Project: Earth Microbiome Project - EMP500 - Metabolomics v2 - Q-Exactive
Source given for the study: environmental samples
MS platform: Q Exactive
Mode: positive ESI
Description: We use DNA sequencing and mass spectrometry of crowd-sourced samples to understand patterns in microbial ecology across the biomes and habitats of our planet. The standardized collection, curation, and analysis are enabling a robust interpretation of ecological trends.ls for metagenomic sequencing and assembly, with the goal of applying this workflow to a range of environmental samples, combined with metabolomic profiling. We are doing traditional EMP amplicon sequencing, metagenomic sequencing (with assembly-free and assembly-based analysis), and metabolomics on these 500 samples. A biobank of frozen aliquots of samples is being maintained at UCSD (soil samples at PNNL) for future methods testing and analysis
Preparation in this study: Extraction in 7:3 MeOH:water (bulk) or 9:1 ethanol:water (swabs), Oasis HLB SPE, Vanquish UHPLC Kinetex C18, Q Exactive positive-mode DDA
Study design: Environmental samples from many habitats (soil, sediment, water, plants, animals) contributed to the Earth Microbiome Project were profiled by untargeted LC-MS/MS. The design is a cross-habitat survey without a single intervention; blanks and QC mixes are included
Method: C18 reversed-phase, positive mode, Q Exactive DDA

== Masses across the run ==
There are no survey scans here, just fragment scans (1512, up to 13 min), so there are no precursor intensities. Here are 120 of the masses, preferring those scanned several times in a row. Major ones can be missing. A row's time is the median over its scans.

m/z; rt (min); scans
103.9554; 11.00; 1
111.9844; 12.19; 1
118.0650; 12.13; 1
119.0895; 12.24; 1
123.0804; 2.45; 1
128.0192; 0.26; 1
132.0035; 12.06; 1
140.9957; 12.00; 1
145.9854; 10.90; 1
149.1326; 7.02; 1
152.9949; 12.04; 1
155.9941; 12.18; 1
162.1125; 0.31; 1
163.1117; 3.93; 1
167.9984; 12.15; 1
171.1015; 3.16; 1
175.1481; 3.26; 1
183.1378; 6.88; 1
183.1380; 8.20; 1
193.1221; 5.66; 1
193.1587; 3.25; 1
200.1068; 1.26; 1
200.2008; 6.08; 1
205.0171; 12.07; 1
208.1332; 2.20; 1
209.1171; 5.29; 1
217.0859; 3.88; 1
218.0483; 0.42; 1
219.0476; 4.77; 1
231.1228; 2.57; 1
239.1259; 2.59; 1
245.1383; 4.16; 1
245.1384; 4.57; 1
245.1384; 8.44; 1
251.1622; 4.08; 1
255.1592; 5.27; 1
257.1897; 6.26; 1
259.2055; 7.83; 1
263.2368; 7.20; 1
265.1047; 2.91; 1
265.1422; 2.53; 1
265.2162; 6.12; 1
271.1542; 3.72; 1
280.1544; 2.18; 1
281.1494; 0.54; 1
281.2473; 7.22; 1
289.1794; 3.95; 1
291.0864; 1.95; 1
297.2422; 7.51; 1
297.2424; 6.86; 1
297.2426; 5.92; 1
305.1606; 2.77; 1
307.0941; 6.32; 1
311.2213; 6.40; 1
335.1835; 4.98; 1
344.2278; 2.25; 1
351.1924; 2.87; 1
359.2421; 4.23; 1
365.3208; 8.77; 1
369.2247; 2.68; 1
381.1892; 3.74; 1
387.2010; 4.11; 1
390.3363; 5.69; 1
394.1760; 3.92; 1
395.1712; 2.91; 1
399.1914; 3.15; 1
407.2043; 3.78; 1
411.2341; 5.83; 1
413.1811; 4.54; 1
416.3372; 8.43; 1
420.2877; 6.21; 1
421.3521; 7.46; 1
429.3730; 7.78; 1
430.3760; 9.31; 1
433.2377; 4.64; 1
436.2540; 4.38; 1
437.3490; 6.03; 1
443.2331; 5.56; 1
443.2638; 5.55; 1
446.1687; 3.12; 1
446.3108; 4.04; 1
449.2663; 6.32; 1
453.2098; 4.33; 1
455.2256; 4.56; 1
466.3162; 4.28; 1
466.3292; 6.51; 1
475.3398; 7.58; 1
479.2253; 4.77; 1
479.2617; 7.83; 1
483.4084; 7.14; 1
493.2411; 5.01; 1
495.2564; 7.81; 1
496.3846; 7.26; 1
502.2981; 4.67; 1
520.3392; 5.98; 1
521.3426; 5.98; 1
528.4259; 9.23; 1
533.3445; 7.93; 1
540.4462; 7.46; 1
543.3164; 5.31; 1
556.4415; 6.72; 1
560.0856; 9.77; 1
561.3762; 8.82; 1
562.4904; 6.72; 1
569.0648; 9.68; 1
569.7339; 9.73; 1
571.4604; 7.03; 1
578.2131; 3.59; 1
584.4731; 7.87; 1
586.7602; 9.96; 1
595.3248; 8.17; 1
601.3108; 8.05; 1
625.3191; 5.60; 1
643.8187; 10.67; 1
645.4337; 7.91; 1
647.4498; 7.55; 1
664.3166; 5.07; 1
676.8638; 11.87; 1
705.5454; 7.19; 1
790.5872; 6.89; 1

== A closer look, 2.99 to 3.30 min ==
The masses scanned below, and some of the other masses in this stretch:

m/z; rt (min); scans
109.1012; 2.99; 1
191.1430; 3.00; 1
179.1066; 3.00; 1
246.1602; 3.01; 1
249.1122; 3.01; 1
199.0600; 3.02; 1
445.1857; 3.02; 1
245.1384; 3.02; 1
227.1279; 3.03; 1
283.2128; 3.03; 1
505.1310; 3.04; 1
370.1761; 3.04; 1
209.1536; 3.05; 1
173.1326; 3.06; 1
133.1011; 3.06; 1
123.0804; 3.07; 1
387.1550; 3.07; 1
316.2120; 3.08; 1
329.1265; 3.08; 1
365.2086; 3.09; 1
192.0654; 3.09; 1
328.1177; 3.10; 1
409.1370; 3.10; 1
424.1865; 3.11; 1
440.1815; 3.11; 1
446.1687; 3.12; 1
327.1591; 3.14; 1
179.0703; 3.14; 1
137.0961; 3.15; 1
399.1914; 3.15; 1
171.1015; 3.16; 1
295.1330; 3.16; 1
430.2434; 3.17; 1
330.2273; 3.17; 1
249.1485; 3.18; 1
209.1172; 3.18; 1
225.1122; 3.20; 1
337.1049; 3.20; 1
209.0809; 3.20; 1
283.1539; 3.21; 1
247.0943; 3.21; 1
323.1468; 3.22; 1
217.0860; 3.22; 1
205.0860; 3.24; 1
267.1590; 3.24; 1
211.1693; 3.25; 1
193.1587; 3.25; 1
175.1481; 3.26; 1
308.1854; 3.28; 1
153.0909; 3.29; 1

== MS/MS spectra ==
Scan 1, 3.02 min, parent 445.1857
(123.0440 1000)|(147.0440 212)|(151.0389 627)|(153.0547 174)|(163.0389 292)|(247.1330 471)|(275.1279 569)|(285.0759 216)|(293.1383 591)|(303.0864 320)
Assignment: Likely formula C24H28O8 ([M+H]+, ion C24H29O8+). (p = 0.71). Class: Flavonoids.
Assigned peaks: m/z 123.0440 C7H7O2+; m/z 147.0440 C9H7O2+; m/z 151.0389 C8H7O3+; m/z 153.0547 C8H9O3+; m/z 163.0389 C9H7O3+; m/z 247.1330 C15H19O3+; m/z 275.1279 C16H19O4+; m/z 285.0759 C16H13O5+; m/z 293.1383 C16H21O5+; m/z 303.0864 C16H15O6+

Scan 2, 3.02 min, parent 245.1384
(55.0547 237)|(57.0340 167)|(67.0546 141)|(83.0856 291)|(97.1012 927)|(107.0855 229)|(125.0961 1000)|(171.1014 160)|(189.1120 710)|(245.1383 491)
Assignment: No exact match. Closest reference: Diethyl 2-methyl-3-oxosuccinate, CCOC(=O)C(=O)C(C)C(=O)OCC ([M+H]+ 203.0914), shifted by +42.0470 (+C3H6). Formula C12H20O5, [M+H]+. The scaffold is a hypothesis.
Assigned peaks: m/z 55.0547 C4H7+; m/z 57.0340 C3H5O+; m/z 67.0546 C5H7+; m/z 83.0856 C6H11+; m/z 97.1012 C7H13+; m/z 107.0855 C8H11+; m/z 125.0961 C8H13O+; m/z 171.1014 C9H15O3+; m/z 189.1120 C9H17O4+; m/z 245.1383 C12H21O5+ (precursor)

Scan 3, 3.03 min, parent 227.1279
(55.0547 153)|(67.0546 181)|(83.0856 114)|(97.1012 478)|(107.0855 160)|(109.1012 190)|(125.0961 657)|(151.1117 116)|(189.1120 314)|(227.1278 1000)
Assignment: The ion is C12H19O4+. (p = 1.00).
Assigned peaks: m/z 55.0547 C4H7+; m/z 67.0546 C5H7+; m/z 83.0856 C6H11+; m/z 97.1012 C7H13+; m/z 107.0855 C8H11+; m/z 109.1012 C8H13+; m/z 125.0961 C8H13O+; m/z 151.1117 C10H15O+; m/z 189.1120 C9H17O4+; m/z 227.1278 C12H19O4+ (precursor)

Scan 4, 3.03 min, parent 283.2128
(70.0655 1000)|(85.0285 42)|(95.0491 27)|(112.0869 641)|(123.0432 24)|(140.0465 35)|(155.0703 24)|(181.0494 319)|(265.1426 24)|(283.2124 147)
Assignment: By mass alone: 112.0869 C5H10N3+, 70.0655 C4H8N+. Possible markers: 70.0655 (proline immonium).

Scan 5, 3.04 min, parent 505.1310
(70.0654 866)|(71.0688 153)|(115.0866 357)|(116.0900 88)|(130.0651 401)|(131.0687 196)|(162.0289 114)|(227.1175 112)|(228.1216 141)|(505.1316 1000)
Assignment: By mass alone: 130.0651 C9H8N+, 115.0866 C5H11N2O+, 70.0654 C4H8N+. Possible markers: 130.0651 (indole methylene), 70.0654 (proline immonium).

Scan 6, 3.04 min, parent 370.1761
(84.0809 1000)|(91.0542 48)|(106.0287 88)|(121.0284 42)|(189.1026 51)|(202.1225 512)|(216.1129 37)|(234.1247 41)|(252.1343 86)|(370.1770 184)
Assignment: Likely formula C20H23N3O4 ([M+H]+, ion C20H24N3O4+). (p = 0.98).
Chance of each structure for C20H23N3O4 [M+H]+: O=C(Cc1ccccc1)NCCCCC(NC(=O)c1cccnc1)C(=O)O (in silico), p=0.20; not listed, p=0.80
Assigned peaks: m/z 84.0809 C5H10N+; m/z 91.0542 C7H7+; m/z 106.0287 C6H4NO+; m/z 121.0284 C7H5O2+; m/z 189.1026 C11H13N2O+; m/z 202.1225 C13H16NO+; m/z 252.1343 C12H18N3O3+; m/z 370.1770 C20H24N3O4+ (precursor)

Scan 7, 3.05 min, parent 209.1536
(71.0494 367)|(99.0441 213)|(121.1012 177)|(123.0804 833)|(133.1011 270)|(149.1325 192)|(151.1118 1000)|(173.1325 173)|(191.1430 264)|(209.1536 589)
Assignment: Likely formula C13H20O2 ([M+H]+, ion C13H21O2+). (p = 0.80).
Chance of each structure for C13H20O2 [M+H]+: CC(=O)C=CC12OC1(C)CCCC2(C)C, p=0.19; 3,5,5-trimethyl-4-(3-oxobutyl)cyclohex-2-en-1-one, CC(=O)CCC1C(C)=CC(=O)CC1(C)C, p=0.09; not listed, p=0.72
Assigned peaks: m/z 71.0494 C4H7O+; m/z 99.0441 C5H7O2+; m/z 121.1012 C9H13+; m/z 123.0804 C8H11O+; m/z 133.1011 C10H13+; m/z 149.1325 C11H17+; m/z 151.1118 C10H15O+; m/z 173.1325 C13H17+; m/z 191.1430 C13H19O+; m/z 209.1536 C13H21O2+ (precursor)

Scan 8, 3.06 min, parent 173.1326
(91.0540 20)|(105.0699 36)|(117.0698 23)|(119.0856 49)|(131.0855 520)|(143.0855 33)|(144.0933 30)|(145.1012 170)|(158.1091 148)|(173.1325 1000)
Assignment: Appears at about the same time as scan 7, and together they fit one molecule, C13H20O2, as [M+H]+ there and [M+H-2H2O]+ here. That would make the ion C13H17+.
Assigned peaks: m/z 105.0699 C8H9+; m/z 117.0698 C9H9+; m/z 119.0856 C9H11+; m/z 131.0855 C10H11+; m/z 143.0855 C11H11+; m/z 145.1012 C11H13+; m/z 158.1091 C12H14+•; m/z 173.1325 C13H17+ (precursor)

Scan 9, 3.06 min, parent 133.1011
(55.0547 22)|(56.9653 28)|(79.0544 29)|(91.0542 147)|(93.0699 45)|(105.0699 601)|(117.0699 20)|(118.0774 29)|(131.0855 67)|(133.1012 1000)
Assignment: The ion is C10H13+. (p = 1.00).
Assigned peaks: m/z 79.0544 C6H7+; m/z 91.0542 C7H7+; m/z 93.0699 C7H9+; m/z 105.0699 C8H9+; m/z 133.1012 C10H13+ (precursor)

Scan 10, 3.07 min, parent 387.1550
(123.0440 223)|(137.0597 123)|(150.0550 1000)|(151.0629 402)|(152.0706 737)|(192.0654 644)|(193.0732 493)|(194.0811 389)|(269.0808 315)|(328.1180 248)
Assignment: [M+H]+ of C20H22N2O6; a weak lead is N-Acetyldopamine dimer-3, CC(=O)NCCc1ccc2c(c1)OC(NC(C)=O)C(c1ccc(O)c(O)c1)O2 or something close to it. (p = 0.52).
Chance of each structure for C20H22N2O6 [M+H]+: N-Acetyldopamine dimer-3, CC(=O)NCCc1ccc2c(c1)OC(NC(C)=O)C(c1ccc(O)c(O)c1)O2, p=0.25; N-Acetyldopamine dimer-1, CC(=O)NCCc1ccc2c(c1)OC(c1ccc(O)c(O)c1)C(NC(C)=O)O2, p=0.25; not listed, p=0.50
Assigned peaks: m/z 123.0440 C7H7O2+; m/z 137.0597 C8H9O2+; m/z 150.0550 C8H8NO2+; m/z 151.0629 C8H9NO2+•; m/z 152.0706 C8H10NO2+; m/z 192.0654 C10H10NO3+; m/z 193.0732 C10H11NO3+•; m/z 194.0811 C10H12NO3+; m/z 269.0808 C16H13O4+; m/z 328.1180 C18H18NO5+

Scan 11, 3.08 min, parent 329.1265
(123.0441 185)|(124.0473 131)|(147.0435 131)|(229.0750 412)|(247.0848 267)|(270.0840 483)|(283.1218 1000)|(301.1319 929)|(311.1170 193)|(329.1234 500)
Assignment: Precursor loses H2O to 311.1170, CO to 301.1319, CH2O2 to 283.1218. By mass alone: 123.0441 C7H7O2+.

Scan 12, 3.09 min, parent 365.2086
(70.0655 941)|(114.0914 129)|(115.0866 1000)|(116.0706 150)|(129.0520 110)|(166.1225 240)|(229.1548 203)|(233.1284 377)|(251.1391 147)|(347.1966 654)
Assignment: Ranked ion formulas (unconfirmed): C20H25N6O+, score 0.29. By mass alone: 166.1225 C10H16NO+, 116.0706 C5H10NO2+, 115.0866 C5H11N2O+, 114.0914 C6H12NO+, 70.0655 C4H8N+. Possible markers: 70.0655 (proline immonium).

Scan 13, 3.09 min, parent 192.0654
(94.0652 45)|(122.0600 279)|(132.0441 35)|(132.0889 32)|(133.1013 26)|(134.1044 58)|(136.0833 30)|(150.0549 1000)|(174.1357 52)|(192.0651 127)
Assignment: The ion is C10H10NO3+. (p = 0.99).
Chance of each structure for C10H9NO3 [M+H]+: (5-hydroxy-1H-indol-3-yl) acetate, CC(=O)Oc1c[nH]c2ccc(O)cc12, p=0.18; not listed, p=0.82
Assigned peaks: m/z 94.0652 C6H8N+; m/z 122.0600 C7H8NO+; m/z 150.0549 C8H8NO2+; m/z 192.0651 C10H10NO3+ (precursor)

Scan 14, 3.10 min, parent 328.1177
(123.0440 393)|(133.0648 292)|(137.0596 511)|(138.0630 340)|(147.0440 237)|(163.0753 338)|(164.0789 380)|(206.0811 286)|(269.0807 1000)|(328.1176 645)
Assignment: Best ion formula, uncertain: C18H18NO5+. (p = 0.55).
Chance of each structure for C18H14O5 [M+NH4]+: COc1ccc(C=C2Oc3cc(OC(C)=O)ccc3C2=O)cc1, p=0.15; not listed, p=0.85
Assigned peaks: m/z 123.0440 C7H7O2+; m/z 133.0648 C9H9O+; m/z 137.0596 C8H9O2+; m/z 147.0440 C9H7O2+; m/z 163.0753 C10H11O2+; m/z 206.0811 C11H12NO3+; m/z 269.0807 C16H13O4+; m/z 328.1176 C18H18NO5+ (precursor)

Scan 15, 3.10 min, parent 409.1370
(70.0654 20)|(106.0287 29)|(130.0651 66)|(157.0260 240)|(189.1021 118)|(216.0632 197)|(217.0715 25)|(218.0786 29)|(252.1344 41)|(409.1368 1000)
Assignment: Appears at about the same time as scan 10, and the two masses fit one molecule, C20H22N2O6, as [M+H]+ there and [M+Na]+ here. That would make the ion C20H22N2NaO6+.
Assigned peaks: m/z 70.0654 C4H8N+; m/z 106.0287 C6H4NO+; m/z 130.0651 C9H8N+; m/z 157.0260 C8H6NaO2+; m/z 189.1021 C11H13N2O+; m/z 216.0632 C10H11NNaO3+; m/z 217.0715 C9H13O6+; m/z 218.0786 C10H13NNaO3+; m/z 409.1368 C20H22N2NaO6+ (precursor)

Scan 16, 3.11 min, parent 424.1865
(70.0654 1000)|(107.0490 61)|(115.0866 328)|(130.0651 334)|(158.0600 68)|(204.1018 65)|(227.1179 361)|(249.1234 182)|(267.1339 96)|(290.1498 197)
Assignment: Best ion formula, uncertain: C23H26N3O5+. This ion alone may not settle the call. (p = 0.65).
Assigned peaks: m/z 70.0654 C4H8N+; m/z 107.0490 C7H7O+; m/z 115.0866 C5H11N2O+; m/z 130.0651 C9H8N+; m/z 158.0600 C10H8NO+; m/z 204.1018 C12H14NO2+; m/z 227.1179 C14H15N2O+; m/z 249.1234 C13H17N2O3+; m/z 267.1339 C13H19N2O4+; m/z 290.1498 C15H20N3O3+

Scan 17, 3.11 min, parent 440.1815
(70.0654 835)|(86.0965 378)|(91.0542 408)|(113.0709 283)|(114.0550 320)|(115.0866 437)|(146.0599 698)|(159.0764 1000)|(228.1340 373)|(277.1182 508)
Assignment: Best ion formula, uncertain: C23H26N3O6+. (p = 0.80).
Assigned peaks: m/z 70.0654 C4H8N+; m/z 86.0965 C5H12N+; m/z 91.0542 C7H7+; m/z 113.0709 C5H9N2O+; m/z 114.0550 C5H8NO2+; m/z 115.0866 C5H11N2O+; m/z 146.0599 C9H8NO+; m/z 159.0764 C6H11N2O3+; m/z 228.1340 C10H18N3O3+; m/z 277.1182 C14H17N2O4+

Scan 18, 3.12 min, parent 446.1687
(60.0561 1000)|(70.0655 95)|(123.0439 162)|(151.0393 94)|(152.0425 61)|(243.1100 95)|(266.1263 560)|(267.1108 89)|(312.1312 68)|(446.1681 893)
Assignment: Ranked ion formulas (unconfirmed): C18H29N3O8P+, score 0.46. By mass alone: 123.0439 C7H7O2+, 70.0655 C4H8N+.

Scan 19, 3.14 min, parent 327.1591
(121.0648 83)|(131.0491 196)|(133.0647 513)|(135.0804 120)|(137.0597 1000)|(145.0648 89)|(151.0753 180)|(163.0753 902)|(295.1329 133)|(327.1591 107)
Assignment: The ion is C20H23O4+. (p = 1.00).
Assigned peaks: m/z 121.0648 C8H9O+; m/z 131.0491 C9H7O+; m/z 133.0647 C9H9O+; m/z 135.0804 C9H11O+; m/z 137.0597 C8H9O2+; m/z 145.0648 C10H9O+; m/z 151.0753 C9H11O2+; m/z 163.0753 C10H11O2+; m/z 295.1329 C19H19O3+; m/z 327.1591 C20H23O4+ (precursor)

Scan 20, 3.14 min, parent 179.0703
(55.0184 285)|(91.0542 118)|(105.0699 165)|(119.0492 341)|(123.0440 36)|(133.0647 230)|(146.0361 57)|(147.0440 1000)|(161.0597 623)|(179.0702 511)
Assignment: Coniferyl aldehyde, C10H10O3, [M+H]+, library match (level 2). SMILES COc1cc(C=CC=O)ccc1O.
Assigned peaks: m/z 55.0184 C3H3O+; m/z 91.0542 C7H7+ benzyl/tropylium; m/z 105.0699 C8H9+; m/z 119.0492 C8H7O+; m/z 123.0440 C7H7O2+ (*c1ccc(O)c(OC)c1); m/z 133.0647 C9H9O+; m/z 147.0440 C9H7O2+ coumaroyl acylium; m/z 161.0597 C10H9O2+; m/z 179.0702 C10H11O3+ (precursor)

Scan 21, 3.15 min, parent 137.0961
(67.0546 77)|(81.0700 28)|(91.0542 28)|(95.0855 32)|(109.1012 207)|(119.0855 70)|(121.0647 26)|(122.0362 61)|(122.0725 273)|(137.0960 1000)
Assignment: The ion is C9H13O+. (p = 1.00).
Assigned peaks: m/z 67.0546 C5H7+; m/z 81.0700 C6H9+; m/z 91.0542 C7H7+; m/z 95.0855 C7H11+; m/z 109.1012 C8H13+; m/z 119.0855 C9H11+; m/z 121.0647 C8H9O+; m/z 122.0725 C8H10O+•; m/z 137.0960 C9H13O+ (precursor)

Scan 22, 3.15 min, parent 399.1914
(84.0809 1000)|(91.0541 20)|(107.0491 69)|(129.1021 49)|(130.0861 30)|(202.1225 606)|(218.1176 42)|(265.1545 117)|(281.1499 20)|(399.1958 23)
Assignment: Likely formula C22H26N2O5 ([M+H]+, ion C22H27N2O5+). (p = 1.00).
Chance of each structure for C22H26N2O5 [M+H]+: O=C(Cc1ccccc1)NCCCCC(NC(=O)Cc1ccc(O)cc1)C(=O)O (in silico), p=0.18; not listed, p=0.82
Assigned peaks: m/z 84.0809 C5H10N+; m/z 107.0491 C7H7O+; m/z 129.1021 C6H13N2O+; m/z 202.1225 C13H16NO+; m/z 218.1176 C13H16NO2+; m/z 265.1545 C14H21N2O3+; m/z 399.1958 C22H27N2O5+ (precursor)

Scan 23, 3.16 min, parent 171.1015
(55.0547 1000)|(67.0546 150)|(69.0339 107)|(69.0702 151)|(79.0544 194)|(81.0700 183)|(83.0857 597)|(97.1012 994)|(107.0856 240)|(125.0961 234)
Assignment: The ion is C9H15O3+. (p = 1.00). Class: Lactones.
Assigned peaks: m/z 55.0547 C4H7+; m/z 67.0546 C5H7+; m/z 69.0339 C4H5O+; m/z 69.0702 C5H9+; m/z 79.0544 C6H7+; m/z 81.0700 C6H9+; m/z 83.0857 C6H11+; m/z 97.1012 C7H13+; m/z 107.0856 C8H11+; m/z 125.0961 C8H13O+

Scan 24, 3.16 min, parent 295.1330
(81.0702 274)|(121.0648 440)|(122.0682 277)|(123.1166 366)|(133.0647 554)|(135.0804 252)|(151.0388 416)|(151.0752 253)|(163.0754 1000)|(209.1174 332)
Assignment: By mass alone: 135.0804 C9H11O+, 123.1166 C9H15+, 121.0648 C8H9O+, 81.0702 C6H9+.

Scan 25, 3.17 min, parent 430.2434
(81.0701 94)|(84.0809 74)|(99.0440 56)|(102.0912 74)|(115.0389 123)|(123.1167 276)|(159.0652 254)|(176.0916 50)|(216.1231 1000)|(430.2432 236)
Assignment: The ion is C21H36NO8+. (p = 0.99). Class: Carboxylic acids and derivatives.
Assigned peaks: m/z 81.0701 C6H9+; m/z 84.0809 C5H10N+; m/z 99.0440 C5H7O2+; m/z 102.0912 C5H12NO+; m/z 115.0389 C5H7O3+; m/z 123.1167 C9H15+; m/z 159.0652 C7H11O4+; m/z 176.0916 C7H14NO4+; m/z 216.1231 C10H18NO4+; m/z 430.2432 C21H36NO8+ (precursor)

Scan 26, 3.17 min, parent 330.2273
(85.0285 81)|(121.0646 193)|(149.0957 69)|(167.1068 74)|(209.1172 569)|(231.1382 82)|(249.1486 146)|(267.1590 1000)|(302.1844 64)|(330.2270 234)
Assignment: Likely Arteether, CCOC1OC2OC3(C)CCC4C(C)CCC(C1C)C24OO3 (C17H28O5, [M+NH4]+). (p = 0.85).
Chance of each structure for C17H28O5 [M+NH4]+: Arteether, CCOC1OC2OC3(C)CCC4C(C)CCC(C1C)C24OO3, p=0.85; not listed, p=0.15
Assigned peaks: m/z 85.0285 C4H5O2+; m/z 121.0646 C8H9O+; m/z 149.0957 C10H13O+; m/z 167.1068 C10H15O2+; m/z 231.1382 C15H19O2+; m/z 249.1486 C15H21O3+; m/z 267.1590 C15H23O4+ (*C1OC2OC3(C)CCC4C(C)CCC(C1C)C24OO3); m/z 330.2270 C17H32NO5+ (precursor)

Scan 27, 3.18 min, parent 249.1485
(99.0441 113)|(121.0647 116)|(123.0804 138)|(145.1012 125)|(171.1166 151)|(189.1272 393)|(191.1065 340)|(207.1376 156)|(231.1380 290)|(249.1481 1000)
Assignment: The ion is C15H21O3+. (p = 1.00).
Assigned peaks: m/z 99.0441 C5H7O2+; m/z 121.0647 C8H9O+; m/z 123.0804 C8H11O+; m/z 145.1012 C11H13+; m/z 171.1166 C13H15+; m/z 189.1272 C13H17O+; m/z 191.1065 C12H15O2+; m/z 207.1376 C13H19O2+; m/z 231.1380 C15H19O2+; m/z 249.1481 C15H21O3+ (precursor)

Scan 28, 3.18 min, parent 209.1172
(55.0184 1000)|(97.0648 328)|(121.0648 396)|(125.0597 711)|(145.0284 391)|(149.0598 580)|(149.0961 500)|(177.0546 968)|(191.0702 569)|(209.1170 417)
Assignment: The ion is C12H17O3+. (p = 0.99).
Assigned peaks: m/z 55.0184 C3H3O+; m/z 97.0648 C6H9O+; m/z 121.0648 C8H9O+; m/z 125.0597 C7H9O2+; m/z 149.0598 C9H9O2+; m/z 149.0961 C10H13O+; m/z 209.1170 C12H17O3+ (precursor)

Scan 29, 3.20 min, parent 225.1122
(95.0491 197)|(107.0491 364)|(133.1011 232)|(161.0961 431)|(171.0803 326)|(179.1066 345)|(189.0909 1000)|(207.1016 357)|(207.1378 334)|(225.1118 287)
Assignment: Likely formula C12H16O4 ([M+H]+, ion C12H17O4+). (p = 0.82).
Assigned peaks: m/z 95.0491 C6H7O+; m/z 107.0491 C7H7O+; m/z 133.1011 C10H13+; m/z 161.0961 C11H13O+; m/z 171.0803 C12H11O+; m/z 179.1066 C11H15O2+; m/z 189.0909 C12H13O2+; m/z 207.1016 C12H15O3+; m/z 225.1118 C12H17O4+ (precursor)

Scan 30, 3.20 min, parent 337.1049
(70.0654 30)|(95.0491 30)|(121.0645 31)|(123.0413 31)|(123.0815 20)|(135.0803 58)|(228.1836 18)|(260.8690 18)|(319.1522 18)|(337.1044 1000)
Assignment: By mass alone: 135.0803 C9H11O+, 121.0645 C8H9O+, 95.0491 C6H7O+, 70.0654 C4H8N+. Possible markers: 70.0654 (proline immonium).

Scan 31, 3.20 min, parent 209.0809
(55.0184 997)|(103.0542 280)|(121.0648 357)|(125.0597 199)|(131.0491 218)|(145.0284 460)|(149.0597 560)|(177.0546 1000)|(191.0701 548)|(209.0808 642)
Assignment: Tentative: Sinapaldehyde (C11H12O4, [M+H]+), COc1cc(C=CC=O)cc(OC)c1O, or a close isomer.
Assigned peaks: m/z 55.0184 C3H3O+; m/z 103.0542 C8H7+; m/z 121.0648 C8H9O+; m/z 131.0491 C9H7O+; m/z 145.0284 C9H5O2+; m/z 149.0597 C9H9O2+; m/z 177.0546 C10H9O3+; m/z 191.0701 C11H11O3+; m/z 209.0808 C11H13O4+ (precursor)

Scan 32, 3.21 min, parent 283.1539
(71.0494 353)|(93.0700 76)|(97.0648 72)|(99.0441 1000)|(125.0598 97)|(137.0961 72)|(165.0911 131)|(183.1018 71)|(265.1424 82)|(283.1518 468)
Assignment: The ion is C15H23O5+. (p = 0.99).
Assigned peaks: m/z 71.0494 C4H7O+; m/z 93.0700 C7H9+; m/z 97.0648 C6H9O+; m/z 99.0441 C5H7O2+; m/z 125.0598 C7H9O2+; m/z 137.0961 C9H13O+; m/z 165.0911 C10H13O2+; m/z 183.1018 C10H15O3+; m/z 265.1424 C15H21O4+; m/z 283.1518 C15H23O5+ (precursor)

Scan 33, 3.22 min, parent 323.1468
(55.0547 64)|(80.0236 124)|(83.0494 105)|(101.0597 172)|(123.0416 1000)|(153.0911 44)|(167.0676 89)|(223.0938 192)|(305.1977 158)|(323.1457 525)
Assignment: Likely formula C15H24O6 ([M+Na]+, ion C15H24NaO6+). (p = 0.88).
Assigned peaks: m/z 55.0547 C4H7+; m/z 83.0494 C5H7O+; m/z 101.0597 C5H9O2+; m/z 123.0416 C5H8NaO2+; m/z 153.0911 C9H13O2+; m/z 167.0676 C7H12NaO3+; m/z 223.0938 C10H16NaO4+; m/z 323.1457 C15H24NaO6+ (precursor)

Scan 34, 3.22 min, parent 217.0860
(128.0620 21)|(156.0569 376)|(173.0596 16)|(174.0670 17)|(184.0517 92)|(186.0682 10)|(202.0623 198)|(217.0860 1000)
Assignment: The ion is C13H13O3+. (p = 1.00).
Assigned peaks: m/z 156.0569 C11H8O+•; m/z 173.0596 C11H9O2+; m/z 184.0517 C12H8O2+•; m/z 202.0623 C12H10O3+•; m/z 217.0860 C13H13O3+ (precursor)

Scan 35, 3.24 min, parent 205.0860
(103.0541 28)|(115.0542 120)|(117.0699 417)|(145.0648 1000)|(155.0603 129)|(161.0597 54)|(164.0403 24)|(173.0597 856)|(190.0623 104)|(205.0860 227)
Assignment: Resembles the [M+H-H2O]+ spectrum of Sinapyl alcohol (COc1cc(C=CCO)cc(OC)c1O, m/z 193.0859); the precursor differs by +C. That gives C12H13O3+. The link is tentative.
Assigned peaks: m/z 103.0541 C8H7+; m/z 115.0542 C9H7+; m/z 117.0699 C9H9+; m/z 145.0648 C10H9O+; m/z 161.0597 C10H9O2+; m/z 173.0597 C11H9O2+; m/z 190.0623 C11H10O3+•; m/z 205.0860 C12H13O3+ (precursor)

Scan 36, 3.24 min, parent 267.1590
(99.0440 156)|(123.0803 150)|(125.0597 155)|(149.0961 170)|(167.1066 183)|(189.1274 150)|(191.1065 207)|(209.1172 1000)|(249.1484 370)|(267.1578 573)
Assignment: The ion is C15H23O4+. (p = 1.00).
Assigned peaks: m/z 99.0440 C5H7O2+; m/z 123.0803 C8H11O+; m/z 125.0597 C7H9O2+; m/z 149.0961 C10H13O+; m/z 167.1066 C10H15O2+; m/z 189.1274 C13H17O+; m/z 191.1065 C12H15O2+; m/z 209.1172 C12H17O3+; m/z 249.1484 C15H21O3+; m/z 267.1578 C15H23O4+ (precursor)

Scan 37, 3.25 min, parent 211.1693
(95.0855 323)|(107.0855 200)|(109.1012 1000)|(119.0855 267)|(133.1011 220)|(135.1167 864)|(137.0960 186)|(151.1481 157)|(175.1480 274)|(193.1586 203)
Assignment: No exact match. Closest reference: 12-Hydroxy lauric acid, O=C(O)CCCCCCCCCCCO ([M+H-H2O]+ 199.1693), shifted by +12.0000 (+C). Ion formula C13H23O2+. The scaffold is a hypothesis.
Assigned peaks: m/z 95.0855 C7H11+; m/z 107.0855 C8H11+; m/z 109.1012 C8H13+; m/z 133.1011 C10H13+; m/z 135.1167 C10H15+; m/z 137.0960 C9H13O+; m/z 151.1481 C11H19+; m/z 175.1480 C13H19+; m/z 193.1586 C13H21O+

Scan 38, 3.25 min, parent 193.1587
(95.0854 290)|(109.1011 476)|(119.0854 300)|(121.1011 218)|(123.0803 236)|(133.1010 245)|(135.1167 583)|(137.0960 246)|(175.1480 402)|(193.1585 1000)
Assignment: The ion is C13H21O+. (p = 1.00).
Assigned peaks: m/z 95.0854 C7H11+; m/z 109.1011 C8H13+; m/z 119.0854 C9H11+; m/z 121.1011 C9H13+; m/z 123.0803 C8H11O+; m/z 133.1010 C10H13+; m/z 135.1167 C10H15+; m/z 137.0960 C9H13O+; m/z 175.1480 C13H19+; m/z 193.1585 C13H21O+ (precursor)

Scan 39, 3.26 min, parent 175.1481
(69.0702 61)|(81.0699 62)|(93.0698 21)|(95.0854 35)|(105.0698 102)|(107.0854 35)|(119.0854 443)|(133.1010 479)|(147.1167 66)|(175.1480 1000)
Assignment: The ion is C13H19+. (p = 1.00).
Assigned peaks: m/z 69.0702 C5H9+; m/z 81.0699 C6H9+; m/z 93.0698 C7H9+; m/z 95.0854 C7H11+; m/z 105.0698 C8H9+; m/z 107.0854 C8H11+; m/z 119.0854 C9H11+; m/z 133.1010 C10H13+; m/z 147.1167 C11H15+; m/z 175.1480 C13H19+ (precursor)

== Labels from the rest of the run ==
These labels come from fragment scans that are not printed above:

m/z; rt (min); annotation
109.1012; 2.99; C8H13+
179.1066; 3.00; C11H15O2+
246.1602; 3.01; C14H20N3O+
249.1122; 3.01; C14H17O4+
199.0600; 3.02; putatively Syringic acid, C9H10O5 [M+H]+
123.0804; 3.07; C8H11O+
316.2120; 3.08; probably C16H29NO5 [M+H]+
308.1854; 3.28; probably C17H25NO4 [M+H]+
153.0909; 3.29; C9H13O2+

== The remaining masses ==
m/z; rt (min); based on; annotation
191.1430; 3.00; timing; probably [M+H-H2O]+ of the molecule that gives 209.1536 (C13H20O2)
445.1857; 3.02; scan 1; probably C24H28O8 [M+H]+
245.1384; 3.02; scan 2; probably C12H20O5 [M+H]+
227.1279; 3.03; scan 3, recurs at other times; C12H19O4+ (perhaps background, or a peak's tail)
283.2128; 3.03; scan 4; unknown
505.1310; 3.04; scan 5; unknown
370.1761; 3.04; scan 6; probably C20H23N3O4 [M+H]+
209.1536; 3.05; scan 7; probably C13H20O2 [M+H]+
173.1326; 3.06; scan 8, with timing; probably [M+H-2H2O]+ of the molecule that gives 209.1536 (C13H20O2)
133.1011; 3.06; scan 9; C10H13+
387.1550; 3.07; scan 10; tentatively N-Acetyldopamine dimer-3 or an isomer, C20H22N2O6 [M+H]+
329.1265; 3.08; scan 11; unknown
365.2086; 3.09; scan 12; unknown
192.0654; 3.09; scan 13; C10H10NO3+
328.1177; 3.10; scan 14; tentatively C18H18NO5+
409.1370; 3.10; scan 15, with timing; probably [M+Na]+ of the molecule that gives 387.1550 (tentatively N-Acetyldopamine dimer-3 or an isomer)
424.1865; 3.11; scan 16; tentatively C23H26N3O5+
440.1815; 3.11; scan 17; tentatively C23H26N3O6+
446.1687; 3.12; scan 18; unknown
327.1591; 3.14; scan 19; C20H23O4+
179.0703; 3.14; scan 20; putatively Coniferyl aldehyde, C10H10O3 [M+H]+
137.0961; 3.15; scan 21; C9H13O+
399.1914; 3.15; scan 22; probably C22H26N2O5 [M+H]+
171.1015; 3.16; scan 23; C9H15O3+
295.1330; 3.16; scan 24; unknown
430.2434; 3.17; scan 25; C21H36NO8+
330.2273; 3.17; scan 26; likely Arteether, C17H28O5 [M+NH4]+
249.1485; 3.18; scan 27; C15H21O3+
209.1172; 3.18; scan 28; C12H17O3+
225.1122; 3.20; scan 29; probably C12H16O4 [M+H]+
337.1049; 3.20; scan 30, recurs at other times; unknown (perhaps background, or a peak's tail)
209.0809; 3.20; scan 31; tentatively Sinapaldehyde or an isomer, C11H12O4 [M+H]+
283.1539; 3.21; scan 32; C15H23O5+
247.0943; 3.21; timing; probably [M+Na]+ of the molecule that gives 225.1122 (C12H16O4)
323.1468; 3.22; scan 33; probably C15H24O6 [M+Na]+
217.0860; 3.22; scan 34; C13H13O3+
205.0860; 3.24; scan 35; C12H13O3+
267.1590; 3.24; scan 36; C15H23O4+
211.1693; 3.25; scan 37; C13H23O2+
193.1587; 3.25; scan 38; C13H21O+
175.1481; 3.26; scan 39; C13H19+

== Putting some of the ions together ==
- At 3.05 min, 3 masses probably come from one molecule, C13H20O2: 209.1536 [M+H]+, 191.1430 [M+H-H2O]+ and 173.1326 [M+H-2H2O]+.
- At 3.07 min, 2 masses probably come from one molecule, tentatively N-Acetyldopamine dimer-3 or an isomer (C20H22N2O6): 387.1550 [M+H]+ and 409.1370 [M+Na]+.
- At 3.20 min, 2 masses probably come from one molecule, C12H16O4: 225.1122 [M+H]+ and 247.0943 [M+Na]+.